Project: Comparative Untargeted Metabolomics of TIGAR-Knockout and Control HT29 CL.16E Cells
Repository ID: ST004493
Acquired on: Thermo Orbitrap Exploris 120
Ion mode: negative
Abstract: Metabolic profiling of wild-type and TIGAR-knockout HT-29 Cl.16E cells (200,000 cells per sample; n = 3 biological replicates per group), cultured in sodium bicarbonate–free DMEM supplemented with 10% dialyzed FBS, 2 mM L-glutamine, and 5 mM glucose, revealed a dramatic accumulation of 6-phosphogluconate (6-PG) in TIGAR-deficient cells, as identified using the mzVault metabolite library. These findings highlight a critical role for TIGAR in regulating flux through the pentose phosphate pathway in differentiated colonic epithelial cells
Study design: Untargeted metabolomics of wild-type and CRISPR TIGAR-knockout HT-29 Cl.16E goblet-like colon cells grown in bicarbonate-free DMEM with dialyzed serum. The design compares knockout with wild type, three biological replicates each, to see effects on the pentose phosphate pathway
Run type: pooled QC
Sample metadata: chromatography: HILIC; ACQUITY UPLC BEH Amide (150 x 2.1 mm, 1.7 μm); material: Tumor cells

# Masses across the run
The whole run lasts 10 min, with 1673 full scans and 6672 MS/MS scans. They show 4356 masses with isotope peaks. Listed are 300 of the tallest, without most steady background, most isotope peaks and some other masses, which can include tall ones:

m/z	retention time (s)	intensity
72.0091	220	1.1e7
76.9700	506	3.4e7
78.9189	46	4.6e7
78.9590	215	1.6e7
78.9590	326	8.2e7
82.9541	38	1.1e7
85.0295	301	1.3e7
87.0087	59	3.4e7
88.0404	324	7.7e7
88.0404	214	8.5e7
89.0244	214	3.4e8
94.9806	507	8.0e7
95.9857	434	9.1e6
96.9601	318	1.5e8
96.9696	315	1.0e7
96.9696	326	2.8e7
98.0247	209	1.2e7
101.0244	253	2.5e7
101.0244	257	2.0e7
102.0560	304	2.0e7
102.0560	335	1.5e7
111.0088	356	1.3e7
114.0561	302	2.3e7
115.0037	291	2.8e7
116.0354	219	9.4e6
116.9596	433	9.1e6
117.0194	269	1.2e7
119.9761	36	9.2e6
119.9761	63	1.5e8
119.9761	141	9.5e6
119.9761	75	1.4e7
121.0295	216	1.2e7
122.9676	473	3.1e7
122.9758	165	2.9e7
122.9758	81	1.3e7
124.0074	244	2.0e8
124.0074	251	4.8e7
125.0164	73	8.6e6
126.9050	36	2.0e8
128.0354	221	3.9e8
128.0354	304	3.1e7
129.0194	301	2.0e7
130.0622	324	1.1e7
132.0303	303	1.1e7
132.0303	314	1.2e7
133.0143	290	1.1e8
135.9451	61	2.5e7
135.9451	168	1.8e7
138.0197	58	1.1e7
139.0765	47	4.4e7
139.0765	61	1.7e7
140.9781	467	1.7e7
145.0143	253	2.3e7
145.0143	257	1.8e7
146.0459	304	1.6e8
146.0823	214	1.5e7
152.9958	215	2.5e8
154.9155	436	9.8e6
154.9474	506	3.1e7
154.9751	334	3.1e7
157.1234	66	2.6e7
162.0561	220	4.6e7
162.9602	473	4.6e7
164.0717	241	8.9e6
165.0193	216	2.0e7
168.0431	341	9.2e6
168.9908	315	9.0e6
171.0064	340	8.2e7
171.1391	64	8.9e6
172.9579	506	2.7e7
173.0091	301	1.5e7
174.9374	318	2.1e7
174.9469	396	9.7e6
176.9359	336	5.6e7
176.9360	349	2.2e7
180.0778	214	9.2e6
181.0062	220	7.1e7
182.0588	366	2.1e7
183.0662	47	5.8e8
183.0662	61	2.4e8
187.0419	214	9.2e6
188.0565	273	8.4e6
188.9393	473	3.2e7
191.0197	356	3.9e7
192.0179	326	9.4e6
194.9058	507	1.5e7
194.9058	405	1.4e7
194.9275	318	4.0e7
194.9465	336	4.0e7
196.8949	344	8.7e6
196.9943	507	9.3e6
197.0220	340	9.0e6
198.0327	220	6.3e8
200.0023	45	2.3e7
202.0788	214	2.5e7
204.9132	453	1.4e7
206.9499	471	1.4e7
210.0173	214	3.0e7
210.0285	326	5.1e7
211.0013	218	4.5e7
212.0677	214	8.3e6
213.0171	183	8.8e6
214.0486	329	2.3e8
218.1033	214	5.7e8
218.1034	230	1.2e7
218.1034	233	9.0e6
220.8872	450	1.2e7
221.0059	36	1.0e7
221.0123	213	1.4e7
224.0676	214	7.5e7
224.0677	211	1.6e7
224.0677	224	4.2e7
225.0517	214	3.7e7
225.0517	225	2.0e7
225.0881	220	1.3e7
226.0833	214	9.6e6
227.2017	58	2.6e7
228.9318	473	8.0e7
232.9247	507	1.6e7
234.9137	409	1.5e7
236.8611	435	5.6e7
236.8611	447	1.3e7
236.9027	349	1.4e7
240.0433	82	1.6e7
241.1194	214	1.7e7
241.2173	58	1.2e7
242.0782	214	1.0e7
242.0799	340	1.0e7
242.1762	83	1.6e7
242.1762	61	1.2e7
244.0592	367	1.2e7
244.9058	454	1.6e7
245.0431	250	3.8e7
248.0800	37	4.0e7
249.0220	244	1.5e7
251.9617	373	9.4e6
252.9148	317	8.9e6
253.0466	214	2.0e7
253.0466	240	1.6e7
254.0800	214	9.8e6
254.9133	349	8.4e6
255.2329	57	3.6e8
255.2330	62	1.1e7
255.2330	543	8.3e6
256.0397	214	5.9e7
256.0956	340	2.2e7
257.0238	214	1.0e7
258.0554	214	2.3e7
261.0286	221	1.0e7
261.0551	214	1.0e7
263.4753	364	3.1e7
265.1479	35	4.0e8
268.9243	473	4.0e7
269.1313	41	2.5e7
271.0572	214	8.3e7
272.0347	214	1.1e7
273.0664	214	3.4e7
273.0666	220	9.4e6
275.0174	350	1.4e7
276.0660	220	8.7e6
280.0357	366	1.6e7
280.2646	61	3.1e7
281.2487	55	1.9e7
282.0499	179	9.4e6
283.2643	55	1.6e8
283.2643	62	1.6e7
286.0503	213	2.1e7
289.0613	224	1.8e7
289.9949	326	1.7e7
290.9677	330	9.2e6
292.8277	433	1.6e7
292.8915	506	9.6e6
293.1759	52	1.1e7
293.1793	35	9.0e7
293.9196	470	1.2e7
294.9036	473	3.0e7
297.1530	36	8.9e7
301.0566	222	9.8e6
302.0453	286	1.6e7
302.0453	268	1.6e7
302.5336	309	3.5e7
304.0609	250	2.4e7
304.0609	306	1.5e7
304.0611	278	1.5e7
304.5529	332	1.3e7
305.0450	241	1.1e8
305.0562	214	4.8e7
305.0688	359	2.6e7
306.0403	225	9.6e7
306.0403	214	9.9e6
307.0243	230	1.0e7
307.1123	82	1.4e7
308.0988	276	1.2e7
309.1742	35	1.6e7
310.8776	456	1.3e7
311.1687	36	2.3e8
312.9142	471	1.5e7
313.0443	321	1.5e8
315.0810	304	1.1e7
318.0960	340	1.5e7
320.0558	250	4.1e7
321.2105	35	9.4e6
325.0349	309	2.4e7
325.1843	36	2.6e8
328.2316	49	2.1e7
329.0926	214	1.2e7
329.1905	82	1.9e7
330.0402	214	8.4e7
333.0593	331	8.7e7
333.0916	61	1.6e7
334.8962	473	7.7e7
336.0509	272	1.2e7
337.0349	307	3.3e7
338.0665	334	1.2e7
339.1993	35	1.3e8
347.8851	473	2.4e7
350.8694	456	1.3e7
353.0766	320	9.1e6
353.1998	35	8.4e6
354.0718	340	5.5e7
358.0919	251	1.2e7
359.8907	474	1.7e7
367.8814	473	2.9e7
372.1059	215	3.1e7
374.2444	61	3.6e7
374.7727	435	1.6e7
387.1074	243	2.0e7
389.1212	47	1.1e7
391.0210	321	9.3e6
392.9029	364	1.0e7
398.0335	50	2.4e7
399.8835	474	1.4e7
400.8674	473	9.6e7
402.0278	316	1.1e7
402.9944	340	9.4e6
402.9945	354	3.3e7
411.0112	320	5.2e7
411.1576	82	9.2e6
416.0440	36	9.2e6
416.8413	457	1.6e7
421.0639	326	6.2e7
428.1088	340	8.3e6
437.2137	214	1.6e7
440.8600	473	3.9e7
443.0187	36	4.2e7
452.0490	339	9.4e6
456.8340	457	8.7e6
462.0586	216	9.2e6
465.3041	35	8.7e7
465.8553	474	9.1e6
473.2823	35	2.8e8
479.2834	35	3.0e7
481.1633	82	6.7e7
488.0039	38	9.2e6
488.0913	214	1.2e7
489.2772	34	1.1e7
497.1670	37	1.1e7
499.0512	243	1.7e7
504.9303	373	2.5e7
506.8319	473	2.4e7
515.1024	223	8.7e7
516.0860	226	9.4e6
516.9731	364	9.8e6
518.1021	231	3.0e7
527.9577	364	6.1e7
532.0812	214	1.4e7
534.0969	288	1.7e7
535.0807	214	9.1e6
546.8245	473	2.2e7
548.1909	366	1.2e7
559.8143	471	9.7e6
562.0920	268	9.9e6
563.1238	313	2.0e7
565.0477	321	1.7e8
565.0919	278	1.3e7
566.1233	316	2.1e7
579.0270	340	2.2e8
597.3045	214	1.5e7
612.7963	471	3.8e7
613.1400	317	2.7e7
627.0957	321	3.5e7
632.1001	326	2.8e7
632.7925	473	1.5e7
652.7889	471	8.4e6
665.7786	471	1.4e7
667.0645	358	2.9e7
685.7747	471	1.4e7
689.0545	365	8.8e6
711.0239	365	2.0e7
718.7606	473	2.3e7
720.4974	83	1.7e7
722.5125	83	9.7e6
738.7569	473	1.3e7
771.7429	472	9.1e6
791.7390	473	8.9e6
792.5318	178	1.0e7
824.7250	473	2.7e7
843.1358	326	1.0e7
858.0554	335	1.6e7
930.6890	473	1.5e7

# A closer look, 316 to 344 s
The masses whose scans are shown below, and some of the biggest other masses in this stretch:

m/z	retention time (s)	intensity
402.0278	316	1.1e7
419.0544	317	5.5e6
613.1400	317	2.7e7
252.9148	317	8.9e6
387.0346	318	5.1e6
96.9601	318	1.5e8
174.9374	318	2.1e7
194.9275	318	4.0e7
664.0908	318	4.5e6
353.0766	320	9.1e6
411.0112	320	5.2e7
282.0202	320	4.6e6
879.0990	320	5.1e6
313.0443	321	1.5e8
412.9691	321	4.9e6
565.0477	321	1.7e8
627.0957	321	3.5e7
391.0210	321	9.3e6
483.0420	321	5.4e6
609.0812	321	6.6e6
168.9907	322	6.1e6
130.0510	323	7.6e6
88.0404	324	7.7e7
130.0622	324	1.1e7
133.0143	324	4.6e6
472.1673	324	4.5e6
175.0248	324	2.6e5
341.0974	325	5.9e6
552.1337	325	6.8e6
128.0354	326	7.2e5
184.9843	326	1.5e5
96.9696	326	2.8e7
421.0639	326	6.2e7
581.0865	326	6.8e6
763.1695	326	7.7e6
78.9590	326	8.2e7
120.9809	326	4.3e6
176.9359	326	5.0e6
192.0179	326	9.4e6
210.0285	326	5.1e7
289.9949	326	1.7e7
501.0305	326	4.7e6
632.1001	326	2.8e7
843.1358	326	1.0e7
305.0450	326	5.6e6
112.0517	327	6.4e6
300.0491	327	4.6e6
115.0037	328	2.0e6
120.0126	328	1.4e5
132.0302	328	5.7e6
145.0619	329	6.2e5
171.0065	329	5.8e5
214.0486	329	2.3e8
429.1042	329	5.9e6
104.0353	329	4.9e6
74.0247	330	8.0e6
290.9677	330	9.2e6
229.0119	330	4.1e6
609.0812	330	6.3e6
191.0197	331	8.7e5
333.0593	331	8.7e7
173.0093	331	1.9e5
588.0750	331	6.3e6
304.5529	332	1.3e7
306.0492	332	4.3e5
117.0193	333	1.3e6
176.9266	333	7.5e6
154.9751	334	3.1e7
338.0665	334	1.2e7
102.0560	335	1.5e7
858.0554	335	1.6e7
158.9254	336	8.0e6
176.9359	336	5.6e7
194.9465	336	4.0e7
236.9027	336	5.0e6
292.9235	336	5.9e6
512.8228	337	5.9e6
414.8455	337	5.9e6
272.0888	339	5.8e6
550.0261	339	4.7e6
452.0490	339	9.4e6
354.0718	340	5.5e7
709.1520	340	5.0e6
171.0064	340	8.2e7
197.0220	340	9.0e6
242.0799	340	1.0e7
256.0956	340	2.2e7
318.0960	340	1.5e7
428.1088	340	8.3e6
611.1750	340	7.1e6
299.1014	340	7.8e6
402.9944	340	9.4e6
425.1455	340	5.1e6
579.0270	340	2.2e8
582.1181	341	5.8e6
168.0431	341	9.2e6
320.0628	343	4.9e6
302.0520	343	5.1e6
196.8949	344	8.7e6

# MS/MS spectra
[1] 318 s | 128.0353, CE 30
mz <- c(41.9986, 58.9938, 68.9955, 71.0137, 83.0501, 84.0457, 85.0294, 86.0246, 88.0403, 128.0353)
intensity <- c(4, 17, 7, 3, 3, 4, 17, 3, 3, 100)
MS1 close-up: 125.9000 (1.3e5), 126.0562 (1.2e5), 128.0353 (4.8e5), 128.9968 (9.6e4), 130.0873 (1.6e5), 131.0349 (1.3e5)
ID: The ion is C5H6NO3-. (p = 0.99).
Peak formulas, by exact mass: 128.0353: C5H6NO3- precursor; 86.0246: C3H4NO2-; 85.0294: C4H5O2-; 84.0457: C4H6NO-; 71.0137: C3H3O2-; 41.9986: CNO-

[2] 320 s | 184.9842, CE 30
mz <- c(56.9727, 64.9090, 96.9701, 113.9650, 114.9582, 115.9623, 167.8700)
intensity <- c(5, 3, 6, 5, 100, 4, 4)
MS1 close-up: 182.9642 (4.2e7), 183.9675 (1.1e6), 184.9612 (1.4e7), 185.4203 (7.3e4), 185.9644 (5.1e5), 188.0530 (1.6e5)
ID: Likely inorganic or metal-containing ion. This scan alone may not settle the call. (p = 0.78) The spectrum may be mixed.

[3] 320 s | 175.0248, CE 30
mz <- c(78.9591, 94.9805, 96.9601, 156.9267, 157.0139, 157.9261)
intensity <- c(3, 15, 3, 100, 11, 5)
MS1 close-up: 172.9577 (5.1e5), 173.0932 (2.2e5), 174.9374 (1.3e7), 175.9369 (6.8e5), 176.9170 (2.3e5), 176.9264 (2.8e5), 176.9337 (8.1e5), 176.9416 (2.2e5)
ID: The ion is C6H7O6-. The spectrum may be mixed.

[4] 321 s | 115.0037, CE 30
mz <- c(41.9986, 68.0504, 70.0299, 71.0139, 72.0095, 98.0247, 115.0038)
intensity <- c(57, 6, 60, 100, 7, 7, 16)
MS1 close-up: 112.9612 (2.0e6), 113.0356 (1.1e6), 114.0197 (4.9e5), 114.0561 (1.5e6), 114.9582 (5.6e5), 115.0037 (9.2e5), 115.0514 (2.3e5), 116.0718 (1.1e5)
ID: The ion is C4H3O4-.

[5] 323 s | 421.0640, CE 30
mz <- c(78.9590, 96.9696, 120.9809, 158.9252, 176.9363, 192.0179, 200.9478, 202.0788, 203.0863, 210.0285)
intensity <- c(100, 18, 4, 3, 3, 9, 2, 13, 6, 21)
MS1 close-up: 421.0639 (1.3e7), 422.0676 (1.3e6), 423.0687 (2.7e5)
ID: Likely inorganic or metal-containing ion. (p = 0.80)

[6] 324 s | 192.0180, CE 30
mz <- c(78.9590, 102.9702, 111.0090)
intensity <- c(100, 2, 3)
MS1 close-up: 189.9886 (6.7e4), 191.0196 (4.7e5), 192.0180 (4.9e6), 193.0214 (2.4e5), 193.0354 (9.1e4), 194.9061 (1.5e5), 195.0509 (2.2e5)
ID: Ion C4H7N3O4P-, likely [M-H]- of C4H8N3O4P; structure open. (p = 0.97).
Peak formulas, by exact mass: 78.9590: O3P-
Ranked candidates for C4H8N3O4P [M-H]-: Phosphocreatinine, CN1CC(=O)NC1=NP(=O)(O)O: 0.21; not listed: 0.79

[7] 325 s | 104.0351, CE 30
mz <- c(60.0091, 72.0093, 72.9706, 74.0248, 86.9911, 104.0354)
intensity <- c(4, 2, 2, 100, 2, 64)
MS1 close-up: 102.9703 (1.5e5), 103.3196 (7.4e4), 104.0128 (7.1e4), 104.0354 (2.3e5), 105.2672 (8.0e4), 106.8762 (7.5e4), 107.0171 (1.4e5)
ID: Ion C3H6NO3-, likely [M-H]- of C3H7NO3; structure open. (p = 0.97).
Peak formulas, by exact mass: 104.0354: C3H6NO3- precursor; 74.0248: C2H4NO2-
Ranked candidates for C3H7NO3 [M-H]-: SERINE, NC(CO)C(=O)O: 0.21; not listed: 0.79

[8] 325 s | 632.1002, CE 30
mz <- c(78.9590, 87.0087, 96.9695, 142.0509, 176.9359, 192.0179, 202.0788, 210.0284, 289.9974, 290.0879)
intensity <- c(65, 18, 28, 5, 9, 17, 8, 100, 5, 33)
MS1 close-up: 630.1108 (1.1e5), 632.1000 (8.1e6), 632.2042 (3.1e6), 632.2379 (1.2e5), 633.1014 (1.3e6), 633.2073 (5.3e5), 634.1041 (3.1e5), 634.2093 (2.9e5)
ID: Likely inorganic or metal-containing ion. (p = 0.80)

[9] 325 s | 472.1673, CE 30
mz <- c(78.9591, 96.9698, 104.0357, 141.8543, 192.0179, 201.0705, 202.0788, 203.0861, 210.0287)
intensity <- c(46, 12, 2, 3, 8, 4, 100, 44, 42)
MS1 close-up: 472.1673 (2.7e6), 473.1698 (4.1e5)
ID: Formula candidates: C20H31N3O6PS-, score 0.44. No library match.

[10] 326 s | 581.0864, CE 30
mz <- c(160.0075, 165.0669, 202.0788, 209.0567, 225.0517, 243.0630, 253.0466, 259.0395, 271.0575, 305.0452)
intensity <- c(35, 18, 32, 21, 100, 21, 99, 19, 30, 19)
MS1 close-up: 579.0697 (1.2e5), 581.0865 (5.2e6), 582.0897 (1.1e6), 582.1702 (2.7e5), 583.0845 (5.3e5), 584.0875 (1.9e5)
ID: No confident formula. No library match.

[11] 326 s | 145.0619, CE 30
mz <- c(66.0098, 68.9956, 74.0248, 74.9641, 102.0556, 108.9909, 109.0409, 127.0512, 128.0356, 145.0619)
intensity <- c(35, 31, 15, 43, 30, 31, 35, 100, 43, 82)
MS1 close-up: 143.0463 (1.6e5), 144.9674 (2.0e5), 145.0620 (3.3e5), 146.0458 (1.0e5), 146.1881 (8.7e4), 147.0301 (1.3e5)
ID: Ion C5H9N2O3-, likely [M-H]- of C5H10N2O3; structure open. (p = 0.95).
Peak formulas, by exact mass: 145.0619: C5H9N2O3- precursor; 128.0356: C5H6NO3-; 127.0512: C5H7N2O2-; 109.0409: C5H5N2O-; 102.0556: C4H8NO2-; 74.0248: C2H4NO2-
Ranked candidates for C5H10N2O3 [M-H]-: Glutamine, NC(=O)CCC(N)C(=O)O: 0.34; Ala-gly, CC(N)C(=O)NCC(=O)O: 0.06; not listed: 0.60

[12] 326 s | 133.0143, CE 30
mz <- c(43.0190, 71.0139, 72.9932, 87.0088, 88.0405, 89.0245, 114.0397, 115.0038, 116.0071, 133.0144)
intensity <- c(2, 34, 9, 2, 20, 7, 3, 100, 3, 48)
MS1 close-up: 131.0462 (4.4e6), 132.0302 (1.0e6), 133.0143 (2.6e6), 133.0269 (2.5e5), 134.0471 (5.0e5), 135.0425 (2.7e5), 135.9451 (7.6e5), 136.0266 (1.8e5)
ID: Malic acid, C4H6O5, [M-H]-, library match (level 2). SMILES O=C(O)CC(O)C(=O)O.
Peak formulas, by exact mass: 133.0144: C4H5O5- precursor; 115.0038: C4H3O4-; 89.0245: C3H5O3-; 87.0088: C3H3O3-; 72.9932: C2HO3-; 71.0139: C3H3O2-; 43.0190: C2H3O-

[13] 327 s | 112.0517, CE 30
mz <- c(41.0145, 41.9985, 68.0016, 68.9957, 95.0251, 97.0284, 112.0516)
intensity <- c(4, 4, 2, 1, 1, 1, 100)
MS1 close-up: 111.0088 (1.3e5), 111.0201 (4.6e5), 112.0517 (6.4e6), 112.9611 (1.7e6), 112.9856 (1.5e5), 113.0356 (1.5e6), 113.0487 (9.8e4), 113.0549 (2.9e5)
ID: Ion C4H6N3O-, likely [M-H]- of C4H7N3O; structure open. (p = 0.96).
Peak formulas, by exact mass: 112.0516: C4H6N3O- precursor; 97.0284: C3H3N3O-•; 95.0251: C4H3N2O-; 68.0016: C2N2O-•; 41.9985: CNO-
Ranked candidates for C4H7N3O [M-H]-: Creatinine, CN1CC(=O)NC1=N: 0.10; not listed: 0.90

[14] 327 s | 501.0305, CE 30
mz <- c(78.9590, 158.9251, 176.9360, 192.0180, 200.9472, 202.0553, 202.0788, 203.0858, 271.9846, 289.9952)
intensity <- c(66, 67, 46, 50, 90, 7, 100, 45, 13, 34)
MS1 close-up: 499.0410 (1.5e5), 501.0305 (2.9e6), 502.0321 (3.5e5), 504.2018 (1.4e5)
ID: Reads as copper adduct ion (CuC11H23N4O12Cl-). (p = 0.56)

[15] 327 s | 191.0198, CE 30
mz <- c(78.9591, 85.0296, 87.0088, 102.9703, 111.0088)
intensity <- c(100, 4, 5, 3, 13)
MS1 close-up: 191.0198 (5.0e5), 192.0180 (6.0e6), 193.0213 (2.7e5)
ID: The ion is C6H7O7-. Some main peaks are unassigned, so the spectrum may be mixed.

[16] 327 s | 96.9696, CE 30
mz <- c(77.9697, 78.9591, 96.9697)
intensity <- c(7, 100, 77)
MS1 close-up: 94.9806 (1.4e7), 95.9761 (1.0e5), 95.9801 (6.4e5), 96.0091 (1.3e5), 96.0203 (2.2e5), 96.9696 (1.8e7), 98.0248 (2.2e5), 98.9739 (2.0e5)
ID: The ion is H2O4P-. May be an in-source fragment. (p = 0.98).
Peak formulas, by exact mass: 96.9697: H2O4P- precursor; 78.9591: O3P-

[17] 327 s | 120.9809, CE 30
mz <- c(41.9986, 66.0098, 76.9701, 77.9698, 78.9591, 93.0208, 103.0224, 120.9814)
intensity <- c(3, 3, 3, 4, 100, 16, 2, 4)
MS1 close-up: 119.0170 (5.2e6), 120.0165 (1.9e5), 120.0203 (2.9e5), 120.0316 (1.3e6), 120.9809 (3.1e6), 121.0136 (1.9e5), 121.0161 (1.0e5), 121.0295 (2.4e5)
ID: Ion CH2N2O3P-, likely [M-H]- of CH3N2O3P; structure open. (p = 0.72).
Peak formulas, by exact mass: 120.9814: CH2N2O3P- precursor; 78.9591: O3P-
Ranked candidates for CH3N2O3P [M-H]-: (cyanoamino)phosphonic acid, N#CNP(=O)(O)O: 0.46; diazomethylphosphonic acid, [N-]=[N+]=CP(=O)(O)O: 0.06; not listed: 0.48

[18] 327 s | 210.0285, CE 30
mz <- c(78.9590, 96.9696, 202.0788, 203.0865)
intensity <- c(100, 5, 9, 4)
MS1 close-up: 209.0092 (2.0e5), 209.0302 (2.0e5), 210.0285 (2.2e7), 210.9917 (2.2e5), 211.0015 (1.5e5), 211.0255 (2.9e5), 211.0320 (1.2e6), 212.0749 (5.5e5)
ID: [M-H]- of C4H10N3O5P, probably Phosphocreatine, CN(CC(=O)O)C(=N)NP(=O)(O)O. (p = 0.74).
Peak formulas, by exact mass: 96.9696: H2O4P- dihydrogen phosphate; 78.9590: O3P- metaphosphate
Ranked candidates for C4H10N3O5P [M-H]-: Phosphocreatine, CN(CC(=O)O)C(=N)NP(=O)(O)O: 0.74; not listed: 0.26

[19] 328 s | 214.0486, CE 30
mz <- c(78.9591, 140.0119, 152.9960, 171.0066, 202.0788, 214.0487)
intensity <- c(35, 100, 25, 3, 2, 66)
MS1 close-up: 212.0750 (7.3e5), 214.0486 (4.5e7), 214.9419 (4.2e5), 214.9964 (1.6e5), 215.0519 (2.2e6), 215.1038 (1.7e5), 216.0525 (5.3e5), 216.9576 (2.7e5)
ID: The ion is C5H13NO6P-. (p = 1.00).
Peak formulas, by exact mass: 214.0487: C5H13NO6P- precursor; 152.9960: C3H6O5P-; 140.0119: C2H7NO4P-; 78.9591: O3P-

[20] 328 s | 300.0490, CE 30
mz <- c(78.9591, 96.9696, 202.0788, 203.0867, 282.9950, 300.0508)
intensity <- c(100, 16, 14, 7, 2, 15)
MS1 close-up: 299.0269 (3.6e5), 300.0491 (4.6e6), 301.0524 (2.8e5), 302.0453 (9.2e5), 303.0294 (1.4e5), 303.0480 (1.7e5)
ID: The ion is C8H15NO9P-. May be an in-source fragment. (p = 1.00).
Peak formulas, by exact mass: 300.0508: C8H15NO9P- precursor; 96.9696: H2O4P-; 78.9591: O3P-

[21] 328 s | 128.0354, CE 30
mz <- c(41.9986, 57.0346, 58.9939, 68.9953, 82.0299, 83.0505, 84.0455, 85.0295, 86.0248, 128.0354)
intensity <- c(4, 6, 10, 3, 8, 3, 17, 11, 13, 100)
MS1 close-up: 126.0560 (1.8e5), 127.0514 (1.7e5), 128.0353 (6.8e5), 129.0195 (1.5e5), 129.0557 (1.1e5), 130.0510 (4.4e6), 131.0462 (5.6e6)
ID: The ion is C5H6NO3-. (p = 0.99).
Peak formulas, by exact mass: 128.0354: C5H6NO3- precursor; 86.0248: C3H4NO2-; 85.0295: C4H5O2-; 84.0455: C4H6NO-; 82.0299: C4H4NO-; 57.0346: C3H5O-; 41.9986: CNO-

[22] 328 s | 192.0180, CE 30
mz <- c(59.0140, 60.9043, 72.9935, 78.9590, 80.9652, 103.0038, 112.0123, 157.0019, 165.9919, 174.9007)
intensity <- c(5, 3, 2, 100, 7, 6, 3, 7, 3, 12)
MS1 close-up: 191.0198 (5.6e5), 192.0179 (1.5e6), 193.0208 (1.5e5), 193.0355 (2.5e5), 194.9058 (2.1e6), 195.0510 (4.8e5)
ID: Ion C4H7N3O4P-, likely [M-H]- of C4H8N3O4P; structure open. (p = 0.94).
Peak formulas, by exact mass: 78.9590: O3P-
Ranked candidates for C4H8N3O4P [M-H]-: Phosphocreatinine, CN1CC(=O)NC1=NP(=O)(O)O: 0.21; not listed: 0.79

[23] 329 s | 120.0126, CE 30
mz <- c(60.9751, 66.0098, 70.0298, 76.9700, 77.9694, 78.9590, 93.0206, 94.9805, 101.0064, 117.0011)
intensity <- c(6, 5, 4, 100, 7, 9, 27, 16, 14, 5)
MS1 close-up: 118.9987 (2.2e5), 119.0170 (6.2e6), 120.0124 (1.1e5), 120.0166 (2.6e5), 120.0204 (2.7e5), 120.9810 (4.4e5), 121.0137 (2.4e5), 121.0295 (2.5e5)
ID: No confident formula. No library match. The spectrum may be mixed.

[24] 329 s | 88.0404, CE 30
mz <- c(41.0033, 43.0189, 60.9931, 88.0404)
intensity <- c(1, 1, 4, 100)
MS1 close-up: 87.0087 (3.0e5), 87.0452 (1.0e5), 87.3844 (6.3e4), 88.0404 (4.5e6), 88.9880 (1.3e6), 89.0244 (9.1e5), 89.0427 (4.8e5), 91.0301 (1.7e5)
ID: The ion is C3H6NO2-. May be an in-source fragment.

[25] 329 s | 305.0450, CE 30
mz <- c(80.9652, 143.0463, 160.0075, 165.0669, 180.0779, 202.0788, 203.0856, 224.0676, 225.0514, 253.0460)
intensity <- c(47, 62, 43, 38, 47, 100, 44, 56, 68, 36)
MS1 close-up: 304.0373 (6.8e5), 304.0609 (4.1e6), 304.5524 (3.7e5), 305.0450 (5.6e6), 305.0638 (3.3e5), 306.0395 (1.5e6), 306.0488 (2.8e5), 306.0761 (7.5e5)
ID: By mass alone: 143.0463 C5H7N2O3-. No confident formula. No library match.

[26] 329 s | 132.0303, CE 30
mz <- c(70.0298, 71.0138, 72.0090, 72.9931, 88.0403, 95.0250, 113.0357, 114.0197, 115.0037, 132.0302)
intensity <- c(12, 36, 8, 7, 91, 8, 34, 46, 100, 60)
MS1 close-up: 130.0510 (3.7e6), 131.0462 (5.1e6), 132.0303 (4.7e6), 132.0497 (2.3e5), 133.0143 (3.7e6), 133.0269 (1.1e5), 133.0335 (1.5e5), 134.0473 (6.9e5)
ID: The ion is C4H6NO4-. (p = 1.00).
Peak formulas, by exact mass: 132.0302: C4H6NO4- precursor; 115.0037: C4H3O4-; 114.0197: C4H4NO3-; 88.0403: C3H6NO2-; 72.9931: C2HO3-; 72.0090: C2H2NO2-; 71.0138: C3H3O2-; 70.0298: C3H4NO-

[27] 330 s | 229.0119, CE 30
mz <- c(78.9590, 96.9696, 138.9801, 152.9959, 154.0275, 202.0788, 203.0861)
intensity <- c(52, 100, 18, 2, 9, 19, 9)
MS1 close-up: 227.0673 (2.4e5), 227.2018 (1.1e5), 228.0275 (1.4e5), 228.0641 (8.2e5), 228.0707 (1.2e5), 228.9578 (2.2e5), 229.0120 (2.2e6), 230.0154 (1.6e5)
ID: The ion is C5H10O8P-. (p = 1.00).
Peak formulas, by exact mass: 138.9801: C2H4O5P-; 96.9696: H2O4P-; 78.9590: O3P-

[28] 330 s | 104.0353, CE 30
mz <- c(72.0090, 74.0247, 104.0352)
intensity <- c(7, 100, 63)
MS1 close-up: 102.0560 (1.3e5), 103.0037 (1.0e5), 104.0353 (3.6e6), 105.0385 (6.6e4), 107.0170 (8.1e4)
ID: Ion C3H6NO3-, likely [M-H]- of C3H7NO3; structure open. (p = 0.98).
Peak formulas, by exact mass: 104.0352: C3H6NO3- precursor; 74.0247: C2H4NO2-; 72.0090: C2H2NO2-
Ranked candidates for C3H7NO3 [M-H]-: SERINE, NC(CO)C(=O)O: 0.43; 2,3-dihydroxypropanamide, NC(=O)C(O)CO: 0.06; not listed: 0.51

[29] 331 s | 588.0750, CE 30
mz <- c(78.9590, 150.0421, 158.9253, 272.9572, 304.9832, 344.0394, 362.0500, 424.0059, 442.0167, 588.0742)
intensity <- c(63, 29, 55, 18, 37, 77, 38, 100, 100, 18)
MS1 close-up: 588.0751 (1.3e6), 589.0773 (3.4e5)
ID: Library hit: GDP-L-fucose; C16H25N5O15P2; [M-H]-; CC1OC(OP(=O)(O)OP(=O)(O)OCC2OC(n3cnc4c(=O)[nH]c(N)nc43)C(O)C2O)C(O)C(O)C1O. No standard was run, so an isomer is possible.
Peak formulas, by exact mass: 588.0742: C16H24N5O15P2- precursor; 442.0167: C10H14N5O11P2-; 304.9832: C6H11O10P2-; 272.9572: C5H7O9P2-; 150.0421: C5H4N5O-; 78.9590: O3P-

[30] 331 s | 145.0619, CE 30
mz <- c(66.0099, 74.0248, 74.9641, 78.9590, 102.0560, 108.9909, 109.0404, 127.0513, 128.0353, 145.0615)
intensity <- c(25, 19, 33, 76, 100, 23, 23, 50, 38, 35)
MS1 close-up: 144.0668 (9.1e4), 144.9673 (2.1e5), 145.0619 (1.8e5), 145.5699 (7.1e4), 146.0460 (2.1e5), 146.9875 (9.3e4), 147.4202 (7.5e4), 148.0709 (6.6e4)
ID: Ion C5H9N2O3-, likely [M-H]- of C5H10N2O3; structure open. (p = 1.00).
Peak formulas, by exact mass: 145.0615: C5H9N2O3- precursor; 128.0353: C5H6NO3-; 127.0513: C5H7N2O2-; 109.0404: C5H5N2O-; 102.0560: C4H8NO2-; 74.0248: C2H4NO2-
Ranked candidates for C5H10N2O3 [M-H]-: Glutamine, NC(=O)CCC(N)C(=O)O: 0.43; not listed: 0.57

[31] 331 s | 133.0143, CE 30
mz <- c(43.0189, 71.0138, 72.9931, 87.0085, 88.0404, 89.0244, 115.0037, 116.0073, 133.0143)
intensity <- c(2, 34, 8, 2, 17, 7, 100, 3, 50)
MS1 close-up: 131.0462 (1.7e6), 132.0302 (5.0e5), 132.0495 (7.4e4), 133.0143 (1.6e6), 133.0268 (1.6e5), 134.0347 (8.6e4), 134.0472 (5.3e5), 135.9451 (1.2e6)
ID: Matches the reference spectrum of Malic acid. Formula C4H6O5, ion [M-H]-, structure O=C(O)CC(O)C(=O)O.
Peak formulas, by exact mass: 133.0143: C4H5O5- precursor; 115.0037: C4H3O4-; 89.0244: C3H5O3-; 87.0085: C3H3O3-; 72.9931: C2HO3-; 71.0138: C3H3O2-; 43.0189: C2H3O-

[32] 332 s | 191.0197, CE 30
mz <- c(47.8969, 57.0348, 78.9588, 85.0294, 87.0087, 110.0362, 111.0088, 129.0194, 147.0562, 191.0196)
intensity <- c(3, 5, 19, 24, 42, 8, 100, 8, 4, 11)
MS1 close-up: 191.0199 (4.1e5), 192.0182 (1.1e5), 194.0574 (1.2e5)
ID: [M-H]-, C6H8O7, O=C(O)CC(O)(CC(=O)O)C(=O)O, Citric acid [level 2].
Peak formulas, by exact mass: 191.0196: C6H7O7- precursor; 129.0194: C5H5O4-; 111.0088: C5H3O3-; 87.0087: C3H3O3-; 85.0294: C4H5O2-; 57.0348: C3H5O-

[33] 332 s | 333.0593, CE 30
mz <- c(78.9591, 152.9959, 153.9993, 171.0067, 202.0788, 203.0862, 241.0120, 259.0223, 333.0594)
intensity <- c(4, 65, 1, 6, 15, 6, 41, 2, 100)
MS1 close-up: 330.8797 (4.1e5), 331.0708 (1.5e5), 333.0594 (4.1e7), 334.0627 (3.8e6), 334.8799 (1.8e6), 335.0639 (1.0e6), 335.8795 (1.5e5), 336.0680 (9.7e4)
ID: Ion C9H18O11P-, likely [M-H]- of C9H19O11P; structure open. (p = 0.98).
Peak formulas, by exact mass: 333.0594: C9H18O11P- precursor; 241.0120: C6H10O8P-; 171.0067: C3H8O6P-; 152.9959: C3H6O5P-; 78.9591: O3P-
Ranked candidates for C9H19O11P [M-H]-: Glycerylphosphoinositol, O=P(O)(OCC(O)CO)OC1C(O)C(O)C(O)C(O)C1O: 0.49; O=P(O)(OCC(O)CO)OC1OC(CO)C(O)C(O)C1O: 0.07; O=P(O)(OC(CO)CO)OC1C(O)C(O)C(O)C(O)C1O (in silico): 0.03; not listed: 0.41

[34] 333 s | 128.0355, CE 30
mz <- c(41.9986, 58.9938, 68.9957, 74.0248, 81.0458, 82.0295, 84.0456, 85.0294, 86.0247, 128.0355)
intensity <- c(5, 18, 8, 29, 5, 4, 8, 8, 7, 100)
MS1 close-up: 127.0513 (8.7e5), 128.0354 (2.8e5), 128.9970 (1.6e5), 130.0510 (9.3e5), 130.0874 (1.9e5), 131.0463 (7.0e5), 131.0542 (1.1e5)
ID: The ion is C5H6NO3-. (p = 0.97).
Peak formulas, by exact mass: 128.0355: C5H6NO3- precursor; 86.0247: C3H4NO2-; 85.0294: C4H5O2-; 84.0456: C4H6NO-; 82.0295: C4H4NO-; 74.0248: C2H4NO2-; 41.9986: CNO-

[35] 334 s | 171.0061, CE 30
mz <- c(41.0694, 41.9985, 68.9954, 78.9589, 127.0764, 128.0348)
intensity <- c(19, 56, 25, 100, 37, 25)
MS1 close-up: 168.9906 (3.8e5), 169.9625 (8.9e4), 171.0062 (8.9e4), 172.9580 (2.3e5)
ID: The ion is C3H8O6P-. This scan alone may not settle the call. Some main peaks are unassigned, so the spectrum may be mixed.

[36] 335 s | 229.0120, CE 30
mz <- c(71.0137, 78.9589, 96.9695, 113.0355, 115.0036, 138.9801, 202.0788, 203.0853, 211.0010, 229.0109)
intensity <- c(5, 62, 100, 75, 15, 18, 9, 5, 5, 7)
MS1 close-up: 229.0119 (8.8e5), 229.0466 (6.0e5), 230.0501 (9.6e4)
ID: The ion is C5H10O8P-. (p = 1.00).
Peak formulas, by exact mass: 229.0109: C5H10O8P- precursor; 211.0010: C5H8O7P-; 138.9801: C2H4O5P-; 115.0036: C4H3O4-; 96.9695: H2O4P-; 78.9589: O3P-; 71.0137: C3H3O2-

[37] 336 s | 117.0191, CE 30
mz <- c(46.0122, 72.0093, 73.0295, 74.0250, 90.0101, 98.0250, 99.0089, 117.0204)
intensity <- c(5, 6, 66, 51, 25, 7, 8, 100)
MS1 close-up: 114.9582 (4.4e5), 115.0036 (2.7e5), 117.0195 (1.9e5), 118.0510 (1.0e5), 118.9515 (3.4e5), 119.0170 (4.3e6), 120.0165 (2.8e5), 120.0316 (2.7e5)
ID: The ion is C4H5O4-.

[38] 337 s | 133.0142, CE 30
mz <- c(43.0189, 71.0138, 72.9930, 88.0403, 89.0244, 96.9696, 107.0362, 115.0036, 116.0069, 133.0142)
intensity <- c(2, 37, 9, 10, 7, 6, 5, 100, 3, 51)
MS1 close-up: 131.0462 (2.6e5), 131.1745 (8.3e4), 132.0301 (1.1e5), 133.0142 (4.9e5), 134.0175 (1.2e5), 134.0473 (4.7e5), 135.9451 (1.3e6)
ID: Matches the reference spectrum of Malic acid. Formula C4H6O5, ion [M-H]-, structure O=C(O)CC(O)C(=O)O.
Peak formulas, by exact mass: 133.0142: C4H5O5- precursor; 115.0036: C4H3O4-; 89.0244: C3H5O3-; 72.9930: C2HO3-; 71.0138: C3H3O2-; 43.0189: C2H3O-

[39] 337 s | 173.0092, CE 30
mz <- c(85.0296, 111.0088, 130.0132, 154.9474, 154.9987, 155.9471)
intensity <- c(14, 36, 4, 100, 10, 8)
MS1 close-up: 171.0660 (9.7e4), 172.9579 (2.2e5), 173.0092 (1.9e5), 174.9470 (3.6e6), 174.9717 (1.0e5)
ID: The ion is C6H5O6-. Another ion of the same compound would help confirm this. Some main peaks are unassigned, so the spectrum may be mixed. The spectrum may be mixed.

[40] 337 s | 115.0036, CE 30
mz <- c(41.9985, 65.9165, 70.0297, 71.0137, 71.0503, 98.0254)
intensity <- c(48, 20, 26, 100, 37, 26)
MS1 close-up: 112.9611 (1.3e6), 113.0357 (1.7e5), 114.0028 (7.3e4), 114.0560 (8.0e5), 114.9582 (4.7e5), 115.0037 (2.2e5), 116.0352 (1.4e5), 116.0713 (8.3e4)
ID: The ion is C4H3O4-. The spectrum may be mixed.

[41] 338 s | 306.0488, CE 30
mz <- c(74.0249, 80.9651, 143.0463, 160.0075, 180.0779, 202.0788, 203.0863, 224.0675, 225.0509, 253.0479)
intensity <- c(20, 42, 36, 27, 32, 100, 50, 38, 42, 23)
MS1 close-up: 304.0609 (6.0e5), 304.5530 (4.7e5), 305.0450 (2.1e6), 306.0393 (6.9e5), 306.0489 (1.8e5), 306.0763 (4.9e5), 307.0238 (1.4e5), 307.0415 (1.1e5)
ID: By mass alone: 143.0463 C5H7N2O3-, 74.0249 C2H4NO2-. Often a marker: 74.0249 (glycinate); isomers are possible. No confident formula. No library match. The spectrum may be mixed.

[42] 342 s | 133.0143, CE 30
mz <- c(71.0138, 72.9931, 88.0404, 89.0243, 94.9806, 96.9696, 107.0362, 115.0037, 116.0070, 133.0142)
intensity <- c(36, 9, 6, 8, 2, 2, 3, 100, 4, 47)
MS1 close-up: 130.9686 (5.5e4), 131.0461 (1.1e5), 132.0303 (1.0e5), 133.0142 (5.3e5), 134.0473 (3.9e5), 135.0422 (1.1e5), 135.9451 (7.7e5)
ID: C4H6O5, seen as [M-H]-. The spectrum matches Malic acid, O=C(O)CC(O)C(=O)O (MSI level 2).
Peak formulas, by exact mass: 133.0142: C4H5O5- precursor; 115.0037: C4H3O4-; 89.0243: C3H5O3-; 72.9931: C2HO3-; 71.0138: C3H3O2-

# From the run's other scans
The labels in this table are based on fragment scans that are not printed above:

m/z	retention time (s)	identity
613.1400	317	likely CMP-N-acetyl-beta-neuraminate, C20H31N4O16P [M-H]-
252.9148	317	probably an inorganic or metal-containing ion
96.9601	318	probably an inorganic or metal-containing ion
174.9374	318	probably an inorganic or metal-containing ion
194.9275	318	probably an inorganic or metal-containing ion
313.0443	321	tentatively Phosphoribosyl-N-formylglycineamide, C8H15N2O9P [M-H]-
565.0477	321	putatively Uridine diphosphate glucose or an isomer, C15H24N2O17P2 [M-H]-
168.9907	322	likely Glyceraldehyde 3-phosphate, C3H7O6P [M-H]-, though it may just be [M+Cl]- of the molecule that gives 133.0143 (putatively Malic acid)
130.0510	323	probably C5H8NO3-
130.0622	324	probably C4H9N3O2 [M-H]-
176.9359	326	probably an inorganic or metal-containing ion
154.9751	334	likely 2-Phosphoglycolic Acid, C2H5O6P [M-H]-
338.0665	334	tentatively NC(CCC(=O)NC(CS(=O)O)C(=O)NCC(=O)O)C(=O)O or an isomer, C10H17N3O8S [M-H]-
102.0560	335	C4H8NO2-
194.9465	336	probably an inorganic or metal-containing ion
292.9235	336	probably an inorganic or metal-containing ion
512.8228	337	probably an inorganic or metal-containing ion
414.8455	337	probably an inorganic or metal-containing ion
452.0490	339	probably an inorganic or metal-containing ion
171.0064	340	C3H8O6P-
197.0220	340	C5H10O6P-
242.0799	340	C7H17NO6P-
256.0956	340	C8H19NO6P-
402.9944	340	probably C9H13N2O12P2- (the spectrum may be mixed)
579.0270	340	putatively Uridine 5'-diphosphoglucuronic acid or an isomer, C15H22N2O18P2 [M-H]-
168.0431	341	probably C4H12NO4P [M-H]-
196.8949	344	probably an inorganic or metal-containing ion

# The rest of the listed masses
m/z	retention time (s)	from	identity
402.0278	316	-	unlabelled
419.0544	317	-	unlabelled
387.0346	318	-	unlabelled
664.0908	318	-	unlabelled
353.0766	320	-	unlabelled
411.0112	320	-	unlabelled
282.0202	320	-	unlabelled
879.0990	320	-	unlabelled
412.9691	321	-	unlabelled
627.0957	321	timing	probably [2M-H]- of the molecule that gives 313.0443 (tentatively Phosphoribosyl-N-formylglycineamide)
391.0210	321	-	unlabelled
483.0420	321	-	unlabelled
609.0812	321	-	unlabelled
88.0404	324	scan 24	probably C3H6NO2-
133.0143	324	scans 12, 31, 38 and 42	putatively Malic acid, C4H6O5 [M-H]-
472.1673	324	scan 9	unlabelled
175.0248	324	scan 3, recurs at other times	probably C6H7O6- (the spectrum may be mixed) (perhaps background, or a peak's tail)
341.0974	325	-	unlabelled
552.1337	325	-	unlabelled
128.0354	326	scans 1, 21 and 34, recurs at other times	C5H6NO3- (perhaps background, or a peak's tail)
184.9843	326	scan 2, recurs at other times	probably an inorganic or metal-containing ion (perhaps background, or a peak's tail)
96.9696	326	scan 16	probably H2O4P-
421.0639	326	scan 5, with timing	probably [2M-H]- of the molecule that gives 210.0285 (likely Phosphocreatine)
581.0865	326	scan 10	unlabelled
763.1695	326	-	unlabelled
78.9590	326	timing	probably an in-source fragment of the molecule that gives 210.0285 (likely Phosphocreatine)
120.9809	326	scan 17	probably CH3N2O3P [M-H]-
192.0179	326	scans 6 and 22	probably C4H8N3O4P [M-H]-
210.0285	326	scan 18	likely Phosphocreatine, C4H10N3O5P [M-H]-
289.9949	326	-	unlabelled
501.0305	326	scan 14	probably a copper adduct ion
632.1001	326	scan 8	probably an inorganic or metal-containing ion
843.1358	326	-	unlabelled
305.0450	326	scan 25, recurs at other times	unlabelled (perhaps background, or a peak's tail)
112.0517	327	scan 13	probably C4H7N3O [M-H]-
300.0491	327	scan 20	C8H15NO9P-
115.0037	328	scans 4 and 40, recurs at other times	probably C4H3O4- (perhaps background, or a peak's tail)
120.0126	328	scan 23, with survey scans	probably an isotope peak of 118.0159
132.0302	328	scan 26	C4H6NO4-
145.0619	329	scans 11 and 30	probably C5H10N2O3 [M-H]-
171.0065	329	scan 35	probably C3H8O6P- (the spectrum may be mixed)
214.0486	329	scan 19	C5H13NO6P-
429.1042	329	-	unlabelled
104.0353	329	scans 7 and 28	probably C3H7NO3 [M-H]-
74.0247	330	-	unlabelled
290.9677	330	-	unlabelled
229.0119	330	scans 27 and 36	C5H10O8P-
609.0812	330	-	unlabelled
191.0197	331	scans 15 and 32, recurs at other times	putatively Citric acid, C6H8O7 [M-H]- (perhaps background, or a peak's tail)
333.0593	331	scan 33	probably C9H19O11P [M-H]-
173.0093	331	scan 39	probably C6H5O6- (the spectrum may be mixed)
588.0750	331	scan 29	putatively GDP-L-fucose or an isomer, C16H25N5O15P2 [M-H]-
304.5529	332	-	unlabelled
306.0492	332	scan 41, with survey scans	probably an isotope peak of 304.5529
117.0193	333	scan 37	probably C4H5O4-
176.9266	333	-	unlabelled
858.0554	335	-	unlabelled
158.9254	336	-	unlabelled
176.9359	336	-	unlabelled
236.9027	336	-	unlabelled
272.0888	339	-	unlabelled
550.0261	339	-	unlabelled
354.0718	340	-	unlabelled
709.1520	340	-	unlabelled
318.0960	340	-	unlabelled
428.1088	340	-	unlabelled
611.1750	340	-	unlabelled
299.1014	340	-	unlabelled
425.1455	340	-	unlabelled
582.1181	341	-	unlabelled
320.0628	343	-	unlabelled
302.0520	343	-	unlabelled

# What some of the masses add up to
- At 321 s, 2 masses probably come from one molecule, tentatively Phosphoribosyl-N-formylglycineamide (C8H15N2O9P): 313.0443 [M-H]- and 627.0957 [2M-H]-.
- At 326 s, 3 masses probably come from one molecule, likely Phosphocreatine (C4H10N3O5P): 210.0285 [M-H]-, 421.0639 [2M-H]- and 78.9590 fragment.